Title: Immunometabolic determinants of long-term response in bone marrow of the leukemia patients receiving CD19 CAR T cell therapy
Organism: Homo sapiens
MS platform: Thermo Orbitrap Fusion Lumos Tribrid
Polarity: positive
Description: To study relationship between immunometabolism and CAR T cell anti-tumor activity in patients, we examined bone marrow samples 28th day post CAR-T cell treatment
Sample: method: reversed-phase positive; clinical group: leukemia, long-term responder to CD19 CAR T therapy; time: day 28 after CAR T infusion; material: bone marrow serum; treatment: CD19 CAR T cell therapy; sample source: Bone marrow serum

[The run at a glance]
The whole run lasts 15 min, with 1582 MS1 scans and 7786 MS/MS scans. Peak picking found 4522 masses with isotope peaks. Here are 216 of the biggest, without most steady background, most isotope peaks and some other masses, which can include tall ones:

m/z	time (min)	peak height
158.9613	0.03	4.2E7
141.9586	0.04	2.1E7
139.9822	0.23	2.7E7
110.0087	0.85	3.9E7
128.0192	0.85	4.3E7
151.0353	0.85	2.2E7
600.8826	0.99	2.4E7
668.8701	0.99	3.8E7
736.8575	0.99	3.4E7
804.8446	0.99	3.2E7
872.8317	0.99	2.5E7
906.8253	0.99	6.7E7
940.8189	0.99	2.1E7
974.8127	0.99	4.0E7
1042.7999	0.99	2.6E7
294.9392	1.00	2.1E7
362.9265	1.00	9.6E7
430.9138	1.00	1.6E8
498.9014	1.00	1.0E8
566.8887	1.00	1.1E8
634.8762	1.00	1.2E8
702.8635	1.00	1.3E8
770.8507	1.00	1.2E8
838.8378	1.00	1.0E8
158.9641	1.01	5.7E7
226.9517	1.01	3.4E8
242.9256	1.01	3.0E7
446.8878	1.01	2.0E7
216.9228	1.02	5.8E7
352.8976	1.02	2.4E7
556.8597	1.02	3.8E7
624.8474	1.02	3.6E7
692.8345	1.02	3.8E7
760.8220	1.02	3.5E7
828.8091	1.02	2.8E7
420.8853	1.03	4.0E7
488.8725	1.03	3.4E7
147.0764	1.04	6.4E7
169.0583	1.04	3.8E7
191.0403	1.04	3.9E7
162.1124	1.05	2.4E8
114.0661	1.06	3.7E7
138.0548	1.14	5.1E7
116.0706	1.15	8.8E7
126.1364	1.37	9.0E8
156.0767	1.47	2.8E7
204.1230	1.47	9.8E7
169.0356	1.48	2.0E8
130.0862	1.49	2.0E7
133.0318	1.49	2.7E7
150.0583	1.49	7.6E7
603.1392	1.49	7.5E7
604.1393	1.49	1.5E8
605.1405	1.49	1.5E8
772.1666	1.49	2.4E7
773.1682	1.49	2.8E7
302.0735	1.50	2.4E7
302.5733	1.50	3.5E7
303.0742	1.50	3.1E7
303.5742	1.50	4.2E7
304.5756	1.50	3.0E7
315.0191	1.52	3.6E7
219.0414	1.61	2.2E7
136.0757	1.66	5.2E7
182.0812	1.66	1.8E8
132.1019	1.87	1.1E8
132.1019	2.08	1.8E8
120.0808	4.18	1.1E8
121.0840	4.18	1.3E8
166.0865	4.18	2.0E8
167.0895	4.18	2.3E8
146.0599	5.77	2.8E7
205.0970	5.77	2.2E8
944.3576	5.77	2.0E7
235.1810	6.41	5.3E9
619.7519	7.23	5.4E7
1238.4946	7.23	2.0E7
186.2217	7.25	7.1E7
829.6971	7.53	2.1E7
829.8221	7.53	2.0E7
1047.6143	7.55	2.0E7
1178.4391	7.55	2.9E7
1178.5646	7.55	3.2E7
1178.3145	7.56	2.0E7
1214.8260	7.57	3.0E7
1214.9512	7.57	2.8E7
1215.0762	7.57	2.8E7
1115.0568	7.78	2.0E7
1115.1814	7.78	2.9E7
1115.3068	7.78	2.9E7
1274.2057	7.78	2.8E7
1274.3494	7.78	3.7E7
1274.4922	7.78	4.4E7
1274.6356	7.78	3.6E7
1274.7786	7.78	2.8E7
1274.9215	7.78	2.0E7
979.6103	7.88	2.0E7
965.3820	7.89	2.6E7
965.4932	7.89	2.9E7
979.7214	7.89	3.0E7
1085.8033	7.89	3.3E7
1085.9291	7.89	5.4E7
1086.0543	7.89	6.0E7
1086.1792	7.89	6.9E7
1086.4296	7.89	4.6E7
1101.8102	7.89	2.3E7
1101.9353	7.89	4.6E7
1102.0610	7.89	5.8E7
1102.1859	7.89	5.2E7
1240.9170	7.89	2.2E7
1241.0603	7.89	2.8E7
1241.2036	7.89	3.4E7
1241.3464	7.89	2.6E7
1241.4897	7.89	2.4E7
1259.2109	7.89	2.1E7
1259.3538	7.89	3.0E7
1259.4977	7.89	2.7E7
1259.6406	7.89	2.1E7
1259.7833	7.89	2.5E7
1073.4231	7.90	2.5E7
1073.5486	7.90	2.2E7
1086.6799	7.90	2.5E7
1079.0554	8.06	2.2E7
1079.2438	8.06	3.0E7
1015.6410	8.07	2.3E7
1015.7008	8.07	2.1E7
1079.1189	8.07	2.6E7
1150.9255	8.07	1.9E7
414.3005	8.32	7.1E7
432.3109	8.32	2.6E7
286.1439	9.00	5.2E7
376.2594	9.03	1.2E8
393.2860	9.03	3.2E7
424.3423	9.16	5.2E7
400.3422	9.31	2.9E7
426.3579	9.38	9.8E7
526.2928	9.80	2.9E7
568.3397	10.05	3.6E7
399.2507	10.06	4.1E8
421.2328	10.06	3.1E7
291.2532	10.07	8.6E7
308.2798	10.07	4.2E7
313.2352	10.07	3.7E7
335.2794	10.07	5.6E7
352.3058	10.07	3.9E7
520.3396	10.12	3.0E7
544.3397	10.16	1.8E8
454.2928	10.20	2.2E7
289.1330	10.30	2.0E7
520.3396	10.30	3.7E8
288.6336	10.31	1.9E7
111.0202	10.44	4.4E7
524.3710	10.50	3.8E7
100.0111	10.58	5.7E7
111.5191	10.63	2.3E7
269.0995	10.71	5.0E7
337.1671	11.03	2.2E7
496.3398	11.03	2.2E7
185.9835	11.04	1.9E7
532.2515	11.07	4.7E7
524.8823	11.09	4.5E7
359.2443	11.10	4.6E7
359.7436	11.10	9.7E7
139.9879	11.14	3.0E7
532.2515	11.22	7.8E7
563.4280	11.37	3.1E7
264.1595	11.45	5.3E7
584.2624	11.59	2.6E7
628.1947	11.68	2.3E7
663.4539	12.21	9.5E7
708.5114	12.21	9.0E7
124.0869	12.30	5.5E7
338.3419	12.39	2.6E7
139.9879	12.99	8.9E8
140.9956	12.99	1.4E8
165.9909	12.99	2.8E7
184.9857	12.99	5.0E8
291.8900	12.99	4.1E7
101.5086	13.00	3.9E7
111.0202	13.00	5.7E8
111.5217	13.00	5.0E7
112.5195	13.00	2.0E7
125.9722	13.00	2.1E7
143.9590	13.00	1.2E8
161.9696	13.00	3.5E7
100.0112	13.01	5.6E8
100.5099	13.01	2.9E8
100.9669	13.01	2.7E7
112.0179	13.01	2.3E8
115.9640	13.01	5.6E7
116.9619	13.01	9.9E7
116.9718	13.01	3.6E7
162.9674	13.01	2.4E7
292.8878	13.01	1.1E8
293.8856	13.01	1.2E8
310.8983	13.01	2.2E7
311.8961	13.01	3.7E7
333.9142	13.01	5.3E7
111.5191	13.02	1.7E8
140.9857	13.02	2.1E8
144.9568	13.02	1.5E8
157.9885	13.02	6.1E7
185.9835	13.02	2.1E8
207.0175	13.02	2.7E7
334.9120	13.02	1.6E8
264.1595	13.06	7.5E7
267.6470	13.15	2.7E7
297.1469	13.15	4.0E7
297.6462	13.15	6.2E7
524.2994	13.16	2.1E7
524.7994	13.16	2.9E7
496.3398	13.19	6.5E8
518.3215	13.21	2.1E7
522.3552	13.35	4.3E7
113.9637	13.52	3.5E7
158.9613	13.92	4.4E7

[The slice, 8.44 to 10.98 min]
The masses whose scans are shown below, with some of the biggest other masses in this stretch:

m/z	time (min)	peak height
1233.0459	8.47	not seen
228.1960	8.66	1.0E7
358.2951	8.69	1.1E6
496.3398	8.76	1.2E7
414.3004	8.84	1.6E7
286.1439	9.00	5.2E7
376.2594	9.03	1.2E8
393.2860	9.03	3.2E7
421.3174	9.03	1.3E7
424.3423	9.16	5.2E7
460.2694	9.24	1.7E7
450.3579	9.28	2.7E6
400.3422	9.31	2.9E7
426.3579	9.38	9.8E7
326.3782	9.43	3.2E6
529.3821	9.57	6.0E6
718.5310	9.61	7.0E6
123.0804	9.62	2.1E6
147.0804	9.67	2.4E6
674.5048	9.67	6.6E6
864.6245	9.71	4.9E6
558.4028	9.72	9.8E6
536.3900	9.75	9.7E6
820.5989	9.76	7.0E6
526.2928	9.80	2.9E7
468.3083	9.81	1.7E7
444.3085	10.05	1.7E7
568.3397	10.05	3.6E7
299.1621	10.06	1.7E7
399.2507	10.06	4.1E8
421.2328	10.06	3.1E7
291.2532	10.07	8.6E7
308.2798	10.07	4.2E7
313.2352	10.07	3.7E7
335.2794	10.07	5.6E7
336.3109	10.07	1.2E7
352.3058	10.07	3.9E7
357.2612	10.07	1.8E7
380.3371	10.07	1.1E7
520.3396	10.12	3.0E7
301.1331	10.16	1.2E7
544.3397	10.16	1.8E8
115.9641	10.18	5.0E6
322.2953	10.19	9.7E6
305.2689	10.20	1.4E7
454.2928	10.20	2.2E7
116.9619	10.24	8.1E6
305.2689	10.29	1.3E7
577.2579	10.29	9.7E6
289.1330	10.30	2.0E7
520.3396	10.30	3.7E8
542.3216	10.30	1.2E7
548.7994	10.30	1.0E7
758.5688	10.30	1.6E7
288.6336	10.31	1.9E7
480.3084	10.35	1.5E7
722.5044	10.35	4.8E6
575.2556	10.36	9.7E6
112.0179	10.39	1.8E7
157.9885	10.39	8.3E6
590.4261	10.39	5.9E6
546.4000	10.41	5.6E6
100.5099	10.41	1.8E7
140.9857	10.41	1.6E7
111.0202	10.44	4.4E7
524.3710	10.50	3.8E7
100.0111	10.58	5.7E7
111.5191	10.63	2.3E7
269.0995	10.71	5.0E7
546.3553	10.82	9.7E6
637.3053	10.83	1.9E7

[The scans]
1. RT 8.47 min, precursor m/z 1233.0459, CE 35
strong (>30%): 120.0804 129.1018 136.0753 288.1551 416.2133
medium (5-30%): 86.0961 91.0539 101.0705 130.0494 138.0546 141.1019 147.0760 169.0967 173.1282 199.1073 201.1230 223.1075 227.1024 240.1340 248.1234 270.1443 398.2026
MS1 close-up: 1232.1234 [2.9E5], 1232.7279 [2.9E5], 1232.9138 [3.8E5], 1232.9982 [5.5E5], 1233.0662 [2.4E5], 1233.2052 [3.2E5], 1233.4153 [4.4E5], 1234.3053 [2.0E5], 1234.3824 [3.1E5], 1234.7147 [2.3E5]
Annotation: Small ions: 173.1282 C8H17N2O2+, 169.0967 C8H13N2O2+, 147.0760 C5H11N2O3+, 141.1019 C7H13N2O+, 138.0546 C7H8NO2+, 136.0753 C8H10NO+, 130.0494 C5H8NO3+, 129.1018 C6H13N2O+, 120.0804 C8H10N+, 101.0705 C4H9N2O+, 91.0539 C7H7+, 86.0961 C5H12N+. Commonly read as 136.0753 (tyrosine immonium), 120.0804 (phenylalanine immonium), 86.0961 (leucine or isoleucine immonium), though other structures fit.

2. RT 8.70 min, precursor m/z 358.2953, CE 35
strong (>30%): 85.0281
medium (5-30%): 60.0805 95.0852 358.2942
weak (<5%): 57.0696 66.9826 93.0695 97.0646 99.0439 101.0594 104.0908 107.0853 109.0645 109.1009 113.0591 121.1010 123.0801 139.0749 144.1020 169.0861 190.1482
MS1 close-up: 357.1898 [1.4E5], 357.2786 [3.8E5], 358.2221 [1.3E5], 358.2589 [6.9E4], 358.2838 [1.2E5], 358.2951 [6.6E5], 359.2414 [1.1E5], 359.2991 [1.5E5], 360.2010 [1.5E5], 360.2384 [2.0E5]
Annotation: The ion is C20H40NO4+. Confidence 1.00. Likely class: Fatty Acyls.
Fragment ions: 358.2942 precursor; 113.0591 C6H9O2+; 109.1009 C8H13+; 97.0646 C6H9O+; 95.0852 C7H11+; 85.0281 C4H5O2+; 60.0805 C3H10N+

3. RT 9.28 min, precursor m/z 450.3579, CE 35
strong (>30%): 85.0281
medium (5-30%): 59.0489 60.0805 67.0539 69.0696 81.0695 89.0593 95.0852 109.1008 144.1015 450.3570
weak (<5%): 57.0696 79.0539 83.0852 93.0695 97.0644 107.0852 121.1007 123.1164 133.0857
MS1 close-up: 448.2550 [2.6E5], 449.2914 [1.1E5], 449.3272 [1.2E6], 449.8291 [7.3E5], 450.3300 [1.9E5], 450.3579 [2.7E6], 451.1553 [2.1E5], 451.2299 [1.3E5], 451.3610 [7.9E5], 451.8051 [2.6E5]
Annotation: The ion is C27H48NO4+. Confidence 1.00. Likely class: Fatty Acyls.
Fragment ions: 450.3570 precursor; 144.1015 C7H14NO2+; 109.1008 C8H13+; 95.0852 C7H11+; 85.0281 C4H5O2+; 81.0695 C6H9+; 69.0696 C5H9+; 67.0539 C5H7+; 60.0805 C3H10N+; 59.0489 C3H7O+

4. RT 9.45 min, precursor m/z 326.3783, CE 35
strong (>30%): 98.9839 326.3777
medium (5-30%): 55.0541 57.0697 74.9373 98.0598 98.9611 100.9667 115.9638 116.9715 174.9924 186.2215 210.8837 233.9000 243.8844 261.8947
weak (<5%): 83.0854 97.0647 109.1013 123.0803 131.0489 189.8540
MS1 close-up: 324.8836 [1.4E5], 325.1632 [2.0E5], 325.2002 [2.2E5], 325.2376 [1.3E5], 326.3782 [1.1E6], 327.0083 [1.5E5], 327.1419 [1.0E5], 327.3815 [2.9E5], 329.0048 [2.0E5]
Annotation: Tentative composition C22H48N+. The call may need more than this one scan. Some main peaks are unassigned, so the spectrum may be mixed.

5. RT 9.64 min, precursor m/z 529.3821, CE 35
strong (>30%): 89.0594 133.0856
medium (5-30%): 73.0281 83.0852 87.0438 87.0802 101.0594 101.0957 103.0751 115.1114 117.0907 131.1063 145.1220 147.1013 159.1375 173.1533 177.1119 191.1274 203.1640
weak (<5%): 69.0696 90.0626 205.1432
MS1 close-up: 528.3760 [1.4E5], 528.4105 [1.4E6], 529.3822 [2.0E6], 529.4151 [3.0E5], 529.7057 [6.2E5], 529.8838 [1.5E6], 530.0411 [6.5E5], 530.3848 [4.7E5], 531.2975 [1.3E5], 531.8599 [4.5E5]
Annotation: Likely multiply charged ion. Another ion of the same compound would help confirm this. Confidence 0.90. The spectrum may be mixed.

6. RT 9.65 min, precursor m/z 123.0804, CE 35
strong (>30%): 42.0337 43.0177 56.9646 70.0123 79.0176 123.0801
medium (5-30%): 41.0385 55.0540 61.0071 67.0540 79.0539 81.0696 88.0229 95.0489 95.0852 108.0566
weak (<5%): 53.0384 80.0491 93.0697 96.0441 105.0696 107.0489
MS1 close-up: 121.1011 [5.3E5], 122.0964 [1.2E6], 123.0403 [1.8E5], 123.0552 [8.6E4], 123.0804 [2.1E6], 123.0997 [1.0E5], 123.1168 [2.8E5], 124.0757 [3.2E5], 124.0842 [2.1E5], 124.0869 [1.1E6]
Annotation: C8H11O+; most likely C8H10O as [M+H]+. No structure assigned.

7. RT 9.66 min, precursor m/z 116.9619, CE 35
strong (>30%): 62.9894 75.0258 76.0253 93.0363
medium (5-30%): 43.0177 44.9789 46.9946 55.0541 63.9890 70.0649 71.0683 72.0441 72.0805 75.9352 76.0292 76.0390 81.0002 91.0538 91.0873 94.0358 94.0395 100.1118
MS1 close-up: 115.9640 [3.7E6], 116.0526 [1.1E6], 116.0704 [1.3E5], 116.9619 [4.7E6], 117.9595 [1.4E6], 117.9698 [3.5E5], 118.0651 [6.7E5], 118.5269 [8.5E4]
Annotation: Unassigned.

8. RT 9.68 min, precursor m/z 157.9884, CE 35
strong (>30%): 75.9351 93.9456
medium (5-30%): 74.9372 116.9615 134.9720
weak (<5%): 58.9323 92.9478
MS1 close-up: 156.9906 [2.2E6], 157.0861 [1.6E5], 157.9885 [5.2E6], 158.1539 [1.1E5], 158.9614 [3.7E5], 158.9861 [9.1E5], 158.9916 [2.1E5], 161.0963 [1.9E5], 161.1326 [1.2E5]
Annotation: Likely inorganic or metal-containing ion. Confidence 0.80.

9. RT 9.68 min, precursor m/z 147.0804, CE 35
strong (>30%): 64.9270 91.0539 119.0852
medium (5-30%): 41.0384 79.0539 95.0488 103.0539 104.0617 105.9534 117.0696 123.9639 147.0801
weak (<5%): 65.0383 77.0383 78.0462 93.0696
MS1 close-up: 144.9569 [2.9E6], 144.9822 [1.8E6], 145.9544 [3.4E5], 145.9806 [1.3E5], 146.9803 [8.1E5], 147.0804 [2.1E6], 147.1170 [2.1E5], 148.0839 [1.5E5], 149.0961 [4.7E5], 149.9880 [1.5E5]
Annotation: Tentative composition C10H11O+.

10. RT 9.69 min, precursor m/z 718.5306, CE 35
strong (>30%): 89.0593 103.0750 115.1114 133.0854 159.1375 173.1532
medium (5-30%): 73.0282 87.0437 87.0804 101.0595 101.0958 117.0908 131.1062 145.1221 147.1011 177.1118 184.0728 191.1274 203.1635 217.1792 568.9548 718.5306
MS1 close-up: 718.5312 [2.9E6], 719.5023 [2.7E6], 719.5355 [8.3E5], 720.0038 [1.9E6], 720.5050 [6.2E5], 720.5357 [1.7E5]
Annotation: Tentatively CCCCCCCCCCCOCCOCCOCCOCCOCCOCCOCCOCCOCCOCCOCCOCCO or a related isomer (C35H72O13, [M+NH4]+). Confidence 0.51. Likely class: Organooxygen compounds.
Fragment ions: 718.5306 precursor; 217.1792 C12H25O3+; 203.1635 C11H23O3+; 191.1274 C9H19O4+; 177.1118 C8H17O4+; 173.1532 C10H21O2+; 159.1375 C9H19O2+; 147.1011 C7H15O3+; 145.1221 C8H17O2+; 133.0854 C6H13O3+; 131.1062 C7H15O2+; 117.0908 C6H13O2+; 115.1114 C7H15O+; 103.0750 C5H11O2+; 101.0958 C6H13O+; 101.0595 C5H9O2+; 89.0593 C4H9O2+; 87.0804 C5H11O+; 87.0437 C4H7O2+; 73.0282 C3H5O2+

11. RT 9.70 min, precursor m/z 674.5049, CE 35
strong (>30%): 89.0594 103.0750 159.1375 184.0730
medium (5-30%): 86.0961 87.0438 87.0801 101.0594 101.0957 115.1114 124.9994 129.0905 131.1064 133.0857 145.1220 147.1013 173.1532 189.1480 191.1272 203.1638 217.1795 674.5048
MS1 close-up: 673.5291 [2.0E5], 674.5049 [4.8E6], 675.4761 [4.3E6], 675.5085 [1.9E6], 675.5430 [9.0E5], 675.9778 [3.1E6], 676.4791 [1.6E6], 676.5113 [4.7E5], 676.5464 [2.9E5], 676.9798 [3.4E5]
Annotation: Small ions: 173.1532 C10H21O2+, 159.1375 C9H19O2+, 147.1013 C7H15O3+, 145.1220 C8H17O2+, 133.0857 C6H13O3+, 131.1064 C7H15O2+, 129.0905 C7H13O2+, 115.1114 C7H15O+, 103.0750 C5H11O2+, 101.0957 C6H13O+, 101.0594 C5H9O2+, 89.0594 C4H9O2+, 87.0801 C5H11O+, 87.0438 C4H7O2+, 86.0961 C5H12N+. Commonly read as 89.0594 (polyethylene glycol unit), though other structures fit.

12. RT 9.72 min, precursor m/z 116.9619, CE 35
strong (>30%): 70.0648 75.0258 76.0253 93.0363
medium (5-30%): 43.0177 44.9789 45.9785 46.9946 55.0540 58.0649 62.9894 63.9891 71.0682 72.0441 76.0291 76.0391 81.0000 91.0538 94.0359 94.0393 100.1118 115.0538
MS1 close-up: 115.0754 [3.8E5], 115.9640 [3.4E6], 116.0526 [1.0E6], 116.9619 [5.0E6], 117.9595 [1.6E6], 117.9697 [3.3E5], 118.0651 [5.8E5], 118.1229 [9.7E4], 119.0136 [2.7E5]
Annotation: No annotation.

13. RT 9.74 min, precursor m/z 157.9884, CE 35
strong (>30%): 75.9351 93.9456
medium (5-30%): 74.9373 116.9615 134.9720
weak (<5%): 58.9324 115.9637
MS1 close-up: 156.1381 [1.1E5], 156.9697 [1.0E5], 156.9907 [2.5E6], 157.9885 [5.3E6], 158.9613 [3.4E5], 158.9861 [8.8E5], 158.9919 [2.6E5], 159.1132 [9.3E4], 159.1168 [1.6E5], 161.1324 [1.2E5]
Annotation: Likely inorganic or metal-containing ion. Confidence 0.80.

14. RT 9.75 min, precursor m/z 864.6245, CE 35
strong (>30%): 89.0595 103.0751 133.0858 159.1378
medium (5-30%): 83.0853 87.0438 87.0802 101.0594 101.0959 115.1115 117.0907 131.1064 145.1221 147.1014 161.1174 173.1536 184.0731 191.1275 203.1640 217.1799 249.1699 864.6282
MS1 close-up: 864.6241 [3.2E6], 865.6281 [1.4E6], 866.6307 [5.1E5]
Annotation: Small ions: 173.1536 C10H21O2+, 159.1378 C9H19O2+, 147.1014 C7H15O3+, 145.1221 C8H17O2+, 133.0858 C6H13O3+, 131.1064 C7H15O2+, 117.0907 C6H13O2+, 115.1115 C7H15O+, 103.0751 C5H11O2+, 101.0959 C6H13O+, 101.0594 C5H9O2+, 89.0595 C4H9O2+, 87.0802 C5H11O+, 87.0438 C4H7O2+, 83.0853 C6H11+. Commonly read as 133.0858 (polyethylene glycol unit), 89.0595 (polyethylene glycol unit), though other structures fit.

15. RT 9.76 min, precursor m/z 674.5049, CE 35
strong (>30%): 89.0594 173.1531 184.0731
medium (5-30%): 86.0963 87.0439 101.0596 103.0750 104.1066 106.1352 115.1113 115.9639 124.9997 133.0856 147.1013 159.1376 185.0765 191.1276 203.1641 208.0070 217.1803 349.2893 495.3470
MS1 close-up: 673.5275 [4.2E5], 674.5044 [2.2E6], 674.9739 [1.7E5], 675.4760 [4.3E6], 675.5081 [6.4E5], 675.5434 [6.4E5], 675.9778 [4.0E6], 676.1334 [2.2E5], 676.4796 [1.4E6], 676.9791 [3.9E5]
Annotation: Small ions: 173.1531 C10H21O2+, 159.1376 C9H19O2+, 147.1013 C7H15O3+, 133.0856 C6H13O3+, 115.1113 C7H15O+, 104.1066 C5H14NO+, 103.0750 C5H11O2+, 101.0596 C5H9O2+, 89.0594 C4H9O2+, 87.0439 C4H7O2+, 86.0963 C5H12N+. Commonly read as 89.0594 (polyethylene glycol unit), though other structures fit.

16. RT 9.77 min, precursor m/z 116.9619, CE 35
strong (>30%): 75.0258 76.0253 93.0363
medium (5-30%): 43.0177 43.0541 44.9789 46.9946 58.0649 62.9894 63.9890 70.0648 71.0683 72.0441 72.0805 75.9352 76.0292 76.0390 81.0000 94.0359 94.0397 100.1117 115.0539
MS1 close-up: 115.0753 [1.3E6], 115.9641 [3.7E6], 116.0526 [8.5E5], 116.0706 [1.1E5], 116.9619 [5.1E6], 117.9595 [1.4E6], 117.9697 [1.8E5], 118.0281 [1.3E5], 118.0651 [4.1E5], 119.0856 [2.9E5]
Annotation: No confident match or formula.

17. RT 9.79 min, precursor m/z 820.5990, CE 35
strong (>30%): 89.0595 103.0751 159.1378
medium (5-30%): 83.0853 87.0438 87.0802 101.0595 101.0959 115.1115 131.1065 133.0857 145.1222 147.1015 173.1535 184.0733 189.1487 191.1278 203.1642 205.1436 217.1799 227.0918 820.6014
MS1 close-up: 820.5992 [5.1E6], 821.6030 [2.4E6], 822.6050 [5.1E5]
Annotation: Tentative composition C40H86NO15+. The call may need more than this one scan. Confidence 0.76.
Structure candidates for C40H82O15 [M+NH4]+, most likely first: CCCCCCCCCCCCOCCOCCOCCOCCOCCOCCOCCOCCOCCOCCOCCOCCOCCOCCO (39%); not listed (61%)
Fragment ions: 820.6014 precursor; 217.1799 C12H25O3+; 205.1436 C10H21O4+; 203.1642 C11H23O3+; 191.1278 C9H19O4+; 189.1487 C10H21O3+; 173.1535 C10H21O2+; 159.1378 C9H19O2+; 147.1015 C7H15O3+; 145.1222 C8H17O2+; 133.0857 C6H13O3+; 131.1065 C7H15O2+; 115.1115 C7H15O+; 103.0751 C5H11O2+; 101.0959 C6H13O+; 101.0595 C5H9O2+; 89.0595 C4H9O2+; 87.0802 C5H11O+; 87.0438 C4H7O2+; 83.0853 C6H11+

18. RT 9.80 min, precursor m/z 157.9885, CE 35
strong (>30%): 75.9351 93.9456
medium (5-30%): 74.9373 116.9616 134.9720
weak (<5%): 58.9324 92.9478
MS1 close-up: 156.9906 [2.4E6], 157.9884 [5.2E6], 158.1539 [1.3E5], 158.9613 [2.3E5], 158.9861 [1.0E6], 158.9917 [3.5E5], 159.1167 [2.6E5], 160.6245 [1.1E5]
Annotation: Likely inorganic or metal-containing ion. Confidence 0.80.

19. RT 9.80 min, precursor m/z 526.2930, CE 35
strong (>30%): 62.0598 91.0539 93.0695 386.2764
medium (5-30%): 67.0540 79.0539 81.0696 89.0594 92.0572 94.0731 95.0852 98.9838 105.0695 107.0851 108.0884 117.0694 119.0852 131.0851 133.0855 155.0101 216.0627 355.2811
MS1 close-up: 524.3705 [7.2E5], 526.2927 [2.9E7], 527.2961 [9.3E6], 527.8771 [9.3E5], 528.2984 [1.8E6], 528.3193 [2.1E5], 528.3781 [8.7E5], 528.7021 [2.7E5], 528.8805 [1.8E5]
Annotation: Tentative composition C27H45NO7P+. Confidence 0.88. Likely class: Glycerophospholipids.
Fragment ions: 216.0627 C5H15NO6P+; 155.0101 C3H8O5P+; 131.0851 C10H11+; 119.0852 C9H11+; 117.0694 C9H9+; 107.0851 C8H11+; 105.0695 C8H9+; 98.9838 H4O4P+; 95.0852 C7H11+; 93.0695 C7H9+; 91.0539 C7H7+; 81.0696 C6H9+; 79.0539 C6H7+; 67.0540 C5H7+; 62.0598 C2H8NO+

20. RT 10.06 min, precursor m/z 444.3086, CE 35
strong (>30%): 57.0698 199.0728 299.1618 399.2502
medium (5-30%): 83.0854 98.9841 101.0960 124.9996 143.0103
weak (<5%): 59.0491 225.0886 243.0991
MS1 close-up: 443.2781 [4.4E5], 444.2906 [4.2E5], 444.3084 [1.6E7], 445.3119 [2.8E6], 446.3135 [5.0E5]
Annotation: C20H47NO7P+; most likely C20H43O7P as [M+NH4]+. No structure assigned. Confidence 0.88. Likely class: Organic phosphoric acids and derivatives.
Fragment ions: 399.2502 C18H40O7P+; 299.1618 C12H28O6P+; 225.0886 C8H18O5P+; 199.0728 C6H16O5P+; 143.0103 C2H8O5P+; 124.9996 C2H6O4P+; 101.0960 C6H13O+; 98.9841 H4O4P+; 83.0854 C6H11+; 57.0698 C4H9+

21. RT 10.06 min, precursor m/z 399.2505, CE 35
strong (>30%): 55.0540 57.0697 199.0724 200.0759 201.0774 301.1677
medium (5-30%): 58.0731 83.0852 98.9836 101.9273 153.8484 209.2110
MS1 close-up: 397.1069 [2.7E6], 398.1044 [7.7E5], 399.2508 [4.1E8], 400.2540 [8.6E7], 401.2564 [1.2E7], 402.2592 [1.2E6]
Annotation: Tentatively Tri(butoxyethyl)phosphate, CCCCOCCOP(=O)(OCCOCCCC)OCCOCCCC (C18H39O7P, [M+H]+).

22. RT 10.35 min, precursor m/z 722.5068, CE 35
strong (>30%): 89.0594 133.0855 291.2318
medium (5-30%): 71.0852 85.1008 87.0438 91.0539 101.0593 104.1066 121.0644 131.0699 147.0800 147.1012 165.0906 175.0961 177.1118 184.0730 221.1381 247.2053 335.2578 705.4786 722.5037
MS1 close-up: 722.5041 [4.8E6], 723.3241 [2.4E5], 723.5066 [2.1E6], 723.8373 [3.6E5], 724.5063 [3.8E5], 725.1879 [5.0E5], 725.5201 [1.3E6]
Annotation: Tentatively CCCCCCCCCc1ccc(OCCOCCOCCOCCOCCOCCOCCOCCOCCOCCOCCO)cc1 or a related isomer (C37H68O12, [M+NH4]+). Confidence 0.52. Likely class: Phenol ethers.
Structure candidates for C37H68O12 [M+NH4]+, most likely first: CCCCCCCCCc1ccc(OCCOCCOCCOCCOCCOCCOCCOCCOCCOCCOCCO)cc1 (37%); CCCCCCC(C)(C)c1ccc(OCCOCCOCCOCCOCCOCCOCCOCCOCCOCCOCCO)cc1 (11%); CCC(C)CCC(CC)c1ccc(OCCOCCOCCOCCOCCOCCOCCOCCOCCOCCOCCO)cc1 (6%); not listed (46%)
Fragment ions: 722.5037 precursor; 335.2578 C21H35O3+; 291.2318 C19H31O2+; 247.2053 C17H27O+; 221.1381 C10H21O5+; 177.1118 C8H17O4+; 175.0961 C8H15O4+; 165.0906 C10H13O2+; 147.1012 C7H15O3+; 147.0800 C10H11O+; 133.0855 C6H13O3+; 131.0699 C6H11O3+; 121.0644 C8H9O+; 101.0593 C5H9O2+; 91.0539 C7H7+; 89.0594 C4H9O2+; 87.0438 C4H7O2+; 85.1008 C6H13+; 71.0852 C5H11+

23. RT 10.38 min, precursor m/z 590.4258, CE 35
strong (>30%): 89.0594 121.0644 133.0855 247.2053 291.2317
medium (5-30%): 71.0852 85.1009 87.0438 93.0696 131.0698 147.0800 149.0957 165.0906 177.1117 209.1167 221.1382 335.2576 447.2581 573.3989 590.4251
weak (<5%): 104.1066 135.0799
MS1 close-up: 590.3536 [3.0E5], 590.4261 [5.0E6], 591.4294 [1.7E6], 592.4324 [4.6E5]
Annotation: Tentatively CCCCCCCCCc1ccc(OCCOCCOCCOCCOCCOCCOCCOCCO)cc1 or a related isomer (C31H56O9, [M+NH4]+). Confidence 0.52. Likely class: Phenol ethers.
Structure candidates for C31H56O9 [M+NH4]+, most likely first: CCCCCCCCCc1ccc(OCCOCCOCCOCCOCCOCCOCCOCCO)cc1 (30%); CCCCCCC(C)(C)c1ccc(OCCOCCOCCOCCOCCOCCOCCOCCO)cc1 (20%); not listed (50%)
Fragment ions: 590.4251 precursor; 573.3989 C31H57O9+; 447.2581 C22H39O9+; 291.2317 C19H31O2+; 247.2053 C17H27O+; 209.1167 C12H17O3+; 165.0906 C10H13O2+; 149.0957 C10H13O+; 147.0800 C10H11O+; 135.0799 C9H11O+; 131.0698 C6H11O3+; 121.0644 C8H9O+; 93.0696 C7H9+; 87.0438 C4H7O2+; 85.1009 C6H13+; 71.0852 C5H11+

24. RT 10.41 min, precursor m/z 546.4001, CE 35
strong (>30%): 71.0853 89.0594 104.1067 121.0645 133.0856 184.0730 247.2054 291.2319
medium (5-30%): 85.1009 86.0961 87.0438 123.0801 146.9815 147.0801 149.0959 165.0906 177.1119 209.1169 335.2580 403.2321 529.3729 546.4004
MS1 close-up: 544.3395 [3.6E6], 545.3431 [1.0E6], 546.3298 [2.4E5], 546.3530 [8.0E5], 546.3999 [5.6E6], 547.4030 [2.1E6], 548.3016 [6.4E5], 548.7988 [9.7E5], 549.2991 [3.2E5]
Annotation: Losses from the precursor: NH3 to 529.3729. Formula candidates: C29H56NO8+, score 0.87. If C29H56NO8+: fragment formulas: 529.3729 C29H53O8+, 403.2321 C20H35O8+, 291.2319 C19H31O2+, 247.2054 C17H27O+, 209.1169 C12H17O3+, 165.0906 C10H13O2+, 149.0959 C10H13O+, 147.0801 C10H11O+, 123.0801 C8H11O+, 121.0645 C8H9O+, 87.0438 C4H7O2+, 85.1009 C6H13+, 71.0853 C5H11+.

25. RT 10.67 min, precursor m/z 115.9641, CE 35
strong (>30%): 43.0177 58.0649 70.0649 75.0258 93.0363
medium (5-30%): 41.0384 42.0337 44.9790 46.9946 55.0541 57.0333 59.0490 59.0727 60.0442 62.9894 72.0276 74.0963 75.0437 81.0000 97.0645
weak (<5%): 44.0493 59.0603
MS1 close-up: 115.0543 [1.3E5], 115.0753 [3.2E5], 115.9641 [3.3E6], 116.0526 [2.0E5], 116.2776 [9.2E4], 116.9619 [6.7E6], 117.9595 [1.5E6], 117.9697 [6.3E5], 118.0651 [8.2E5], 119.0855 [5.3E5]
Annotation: Not annotated.

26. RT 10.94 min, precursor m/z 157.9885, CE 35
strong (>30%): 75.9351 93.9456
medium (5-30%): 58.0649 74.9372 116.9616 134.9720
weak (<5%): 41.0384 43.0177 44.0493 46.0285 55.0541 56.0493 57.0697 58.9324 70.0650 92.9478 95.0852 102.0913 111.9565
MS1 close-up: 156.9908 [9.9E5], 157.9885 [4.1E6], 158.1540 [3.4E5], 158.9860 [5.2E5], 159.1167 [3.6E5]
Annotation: Likely inorganic or metal-containing ion. Confidence 0.80.

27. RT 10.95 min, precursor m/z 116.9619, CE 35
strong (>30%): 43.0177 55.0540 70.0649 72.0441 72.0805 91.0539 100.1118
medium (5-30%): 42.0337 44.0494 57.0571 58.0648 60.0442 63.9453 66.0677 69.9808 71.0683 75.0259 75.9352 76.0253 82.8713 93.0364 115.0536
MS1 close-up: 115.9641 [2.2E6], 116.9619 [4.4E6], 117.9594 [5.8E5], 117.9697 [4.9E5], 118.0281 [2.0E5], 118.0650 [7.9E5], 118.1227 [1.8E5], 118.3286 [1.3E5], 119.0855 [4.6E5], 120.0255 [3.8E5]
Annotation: Unassigned.

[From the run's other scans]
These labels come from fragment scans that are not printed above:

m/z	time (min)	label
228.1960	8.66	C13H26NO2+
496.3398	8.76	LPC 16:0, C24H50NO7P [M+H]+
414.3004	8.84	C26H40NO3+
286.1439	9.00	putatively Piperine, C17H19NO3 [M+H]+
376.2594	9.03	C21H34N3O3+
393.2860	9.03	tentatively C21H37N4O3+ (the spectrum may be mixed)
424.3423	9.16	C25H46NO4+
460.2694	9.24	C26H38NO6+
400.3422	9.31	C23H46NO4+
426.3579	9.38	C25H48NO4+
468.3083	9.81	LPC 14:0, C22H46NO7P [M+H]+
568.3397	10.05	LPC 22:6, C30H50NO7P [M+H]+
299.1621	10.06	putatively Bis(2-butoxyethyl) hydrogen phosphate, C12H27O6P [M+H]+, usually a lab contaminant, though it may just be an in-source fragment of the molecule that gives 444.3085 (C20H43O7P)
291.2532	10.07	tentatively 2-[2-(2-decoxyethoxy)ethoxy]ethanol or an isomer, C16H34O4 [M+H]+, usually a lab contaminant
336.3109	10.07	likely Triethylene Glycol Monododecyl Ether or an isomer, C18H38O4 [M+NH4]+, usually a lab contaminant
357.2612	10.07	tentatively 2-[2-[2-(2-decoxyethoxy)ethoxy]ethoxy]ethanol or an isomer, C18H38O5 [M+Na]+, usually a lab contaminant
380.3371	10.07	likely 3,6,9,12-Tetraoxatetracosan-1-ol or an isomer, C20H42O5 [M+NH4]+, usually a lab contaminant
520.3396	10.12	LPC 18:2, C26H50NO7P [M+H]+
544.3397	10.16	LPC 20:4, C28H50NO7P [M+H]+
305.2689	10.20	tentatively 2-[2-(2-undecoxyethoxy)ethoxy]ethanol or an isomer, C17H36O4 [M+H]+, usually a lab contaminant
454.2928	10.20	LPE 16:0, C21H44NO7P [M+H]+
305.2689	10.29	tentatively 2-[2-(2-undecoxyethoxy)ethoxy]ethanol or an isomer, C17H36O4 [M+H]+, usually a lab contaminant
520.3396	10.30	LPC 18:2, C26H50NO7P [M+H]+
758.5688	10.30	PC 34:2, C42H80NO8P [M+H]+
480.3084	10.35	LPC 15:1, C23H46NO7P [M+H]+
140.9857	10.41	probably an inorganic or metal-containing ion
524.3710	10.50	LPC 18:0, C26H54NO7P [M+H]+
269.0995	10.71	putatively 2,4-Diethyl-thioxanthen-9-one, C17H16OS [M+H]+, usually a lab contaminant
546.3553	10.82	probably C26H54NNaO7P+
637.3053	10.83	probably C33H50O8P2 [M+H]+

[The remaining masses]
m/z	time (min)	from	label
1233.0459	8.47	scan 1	no label
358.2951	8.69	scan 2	C20H40NO4+
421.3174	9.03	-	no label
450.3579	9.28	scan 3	C27H48NO4+
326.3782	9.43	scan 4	tentatively C22H48N+ (the spectrum may be mixed)
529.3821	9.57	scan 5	probably a multiply charged ion, in a PEG-type series, so probably a contaminant
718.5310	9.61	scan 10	tentatively CCCCCCCCCCCOCCOCCOCCOCCOCCOCCOCCOCCOCCOCCOCCOCCO or an isomer, C35H72O13 [M+NH4]+, usually a lab contaminant
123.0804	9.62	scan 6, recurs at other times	probably C8H10O [M+H]+ (perhaps background, or a peak's tail)
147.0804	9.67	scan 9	tentatively C10H11O+
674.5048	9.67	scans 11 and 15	no label
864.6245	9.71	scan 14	no label
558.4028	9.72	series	likely a PEG-type polymer or detergent, one of a series with steps of C2H4O
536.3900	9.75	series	likely a PEG-type polymer or detergent, one of a series with steps of C2H4O
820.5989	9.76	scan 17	tentatively C40H86NO15+
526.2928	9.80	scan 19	tentatively C27H45NO7P+
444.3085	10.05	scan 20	probably C20H43O7P [M+NH4]+
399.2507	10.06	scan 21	tentatively Tri(butoxyethyl)phosphate, C18H39O7P [M+H]+, usually a lab contaminant
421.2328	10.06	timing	probably [M+Na]+ of the molecule that gives 399.2507 (tentatively Tri(butoxyethyl)phosphate), usually a lab contaminant
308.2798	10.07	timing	probably [M+NH4]+ of the molecule that gives 291.2532 (tentatively 2-[2-(2-decoxyethoxy)ethoxy]ethanol or an isomer), usually a lab contaminant
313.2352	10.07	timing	probably [M+Na]+ of the molecule that gives 291.2532 (tentatively 2-[2-(2-decoxyethoxy)ethoxy]ethanol or an isomer), usually a lab contaminant
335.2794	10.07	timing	probably [M+H]+ of the molecule that gives 357.2612 (C18H38O5), usually a lab contaminant
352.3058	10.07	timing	probably [M+NH4]+ of the molecule that gives 357.2612 (C18H38O5), usually a lab contaminant
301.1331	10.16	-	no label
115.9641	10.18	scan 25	no label
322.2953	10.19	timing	probably [M+NH4]+ of the molecule that gives 305.2689 (tentatively 2-[2-(2-undecoxyethoxy)ethoxy]ethanol or an isomer), usually a lab contaminant
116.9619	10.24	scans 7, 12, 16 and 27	no label
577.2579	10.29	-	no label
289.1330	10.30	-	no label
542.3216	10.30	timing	probably [M+Na]+ of the molecule that gives 520.3396 (LPC 18:2)
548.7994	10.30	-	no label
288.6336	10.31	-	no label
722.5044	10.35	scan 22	tentatively CCCCCCCCCc1ccc(OCCOCCOCCOCCOCCOCCOCCOCCOCCOCCOCCO)cc1 or an isomer, C37H68O12 [M+NH4]+, usually a lab contaminant
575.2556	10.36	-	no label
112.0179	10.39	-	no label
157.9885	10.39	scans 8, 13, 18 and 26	probably an inorganic or metal-containing ion
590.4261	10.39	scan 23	tentatively CCCCCCCCCc1ccc(OCCOCCOCCOCCOCCOCCOCCOCCO)cc1 or an isomer, C31H56O9 [M+NH4]+, usually a lab contaminant
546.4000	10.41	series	likely a PEG-type polymer or detergent, one of a series with steps of C2H4O
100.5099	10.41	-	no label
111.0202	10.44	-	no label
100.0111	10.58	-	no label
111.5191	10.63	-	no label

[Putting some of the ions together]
- At 10.06 min, 2 masses probably come from one molecule, tentatively Tri(butoxyethyl)phosphate (C18H39O7P), usually a lab contaminant: 399.2507 [M+H]+ and 421.2328 [M+Na]+.
- At 10.07 min, 3 masses probably come from one molecule, tentatively 2-[2-(2-decoxyethoxy)ethoxy]ethanol or an isomer (C16H34O4), usually a lab contaminant: 291.2532 [M+H]+, 313.2352 [M+Na]+ and 308.2798 [M+NH4]+.
- At 10.07 min, 3 masses probably come from one molecule, tentatively 2-[2-[2-(2-decoxyethoxy)ethoxy]ethoxy]ethanol or an isomer (C18H38O5), usually a lab contaminant: 357.2612 [M+Na]+, 335.2794 [M+H]+ and 352.3058 [M+NH4]+.
- At 10.20 min, 2 masses probably come from one molecule, tentatively 2-[2-(2-undecoxyethoxy)ethoxy]ethanol or an isomer (C17H36O4), usually a lab contaminant: 305.2689 [M+H]+ and 322.2953 [M+NH4]+.
- At 10.30 min, 2 masses probably come from one molecule, LPC 18:2 (C26H50NO7P): 520.3396 [M+H]+ and 542.3216 [M+Na]+.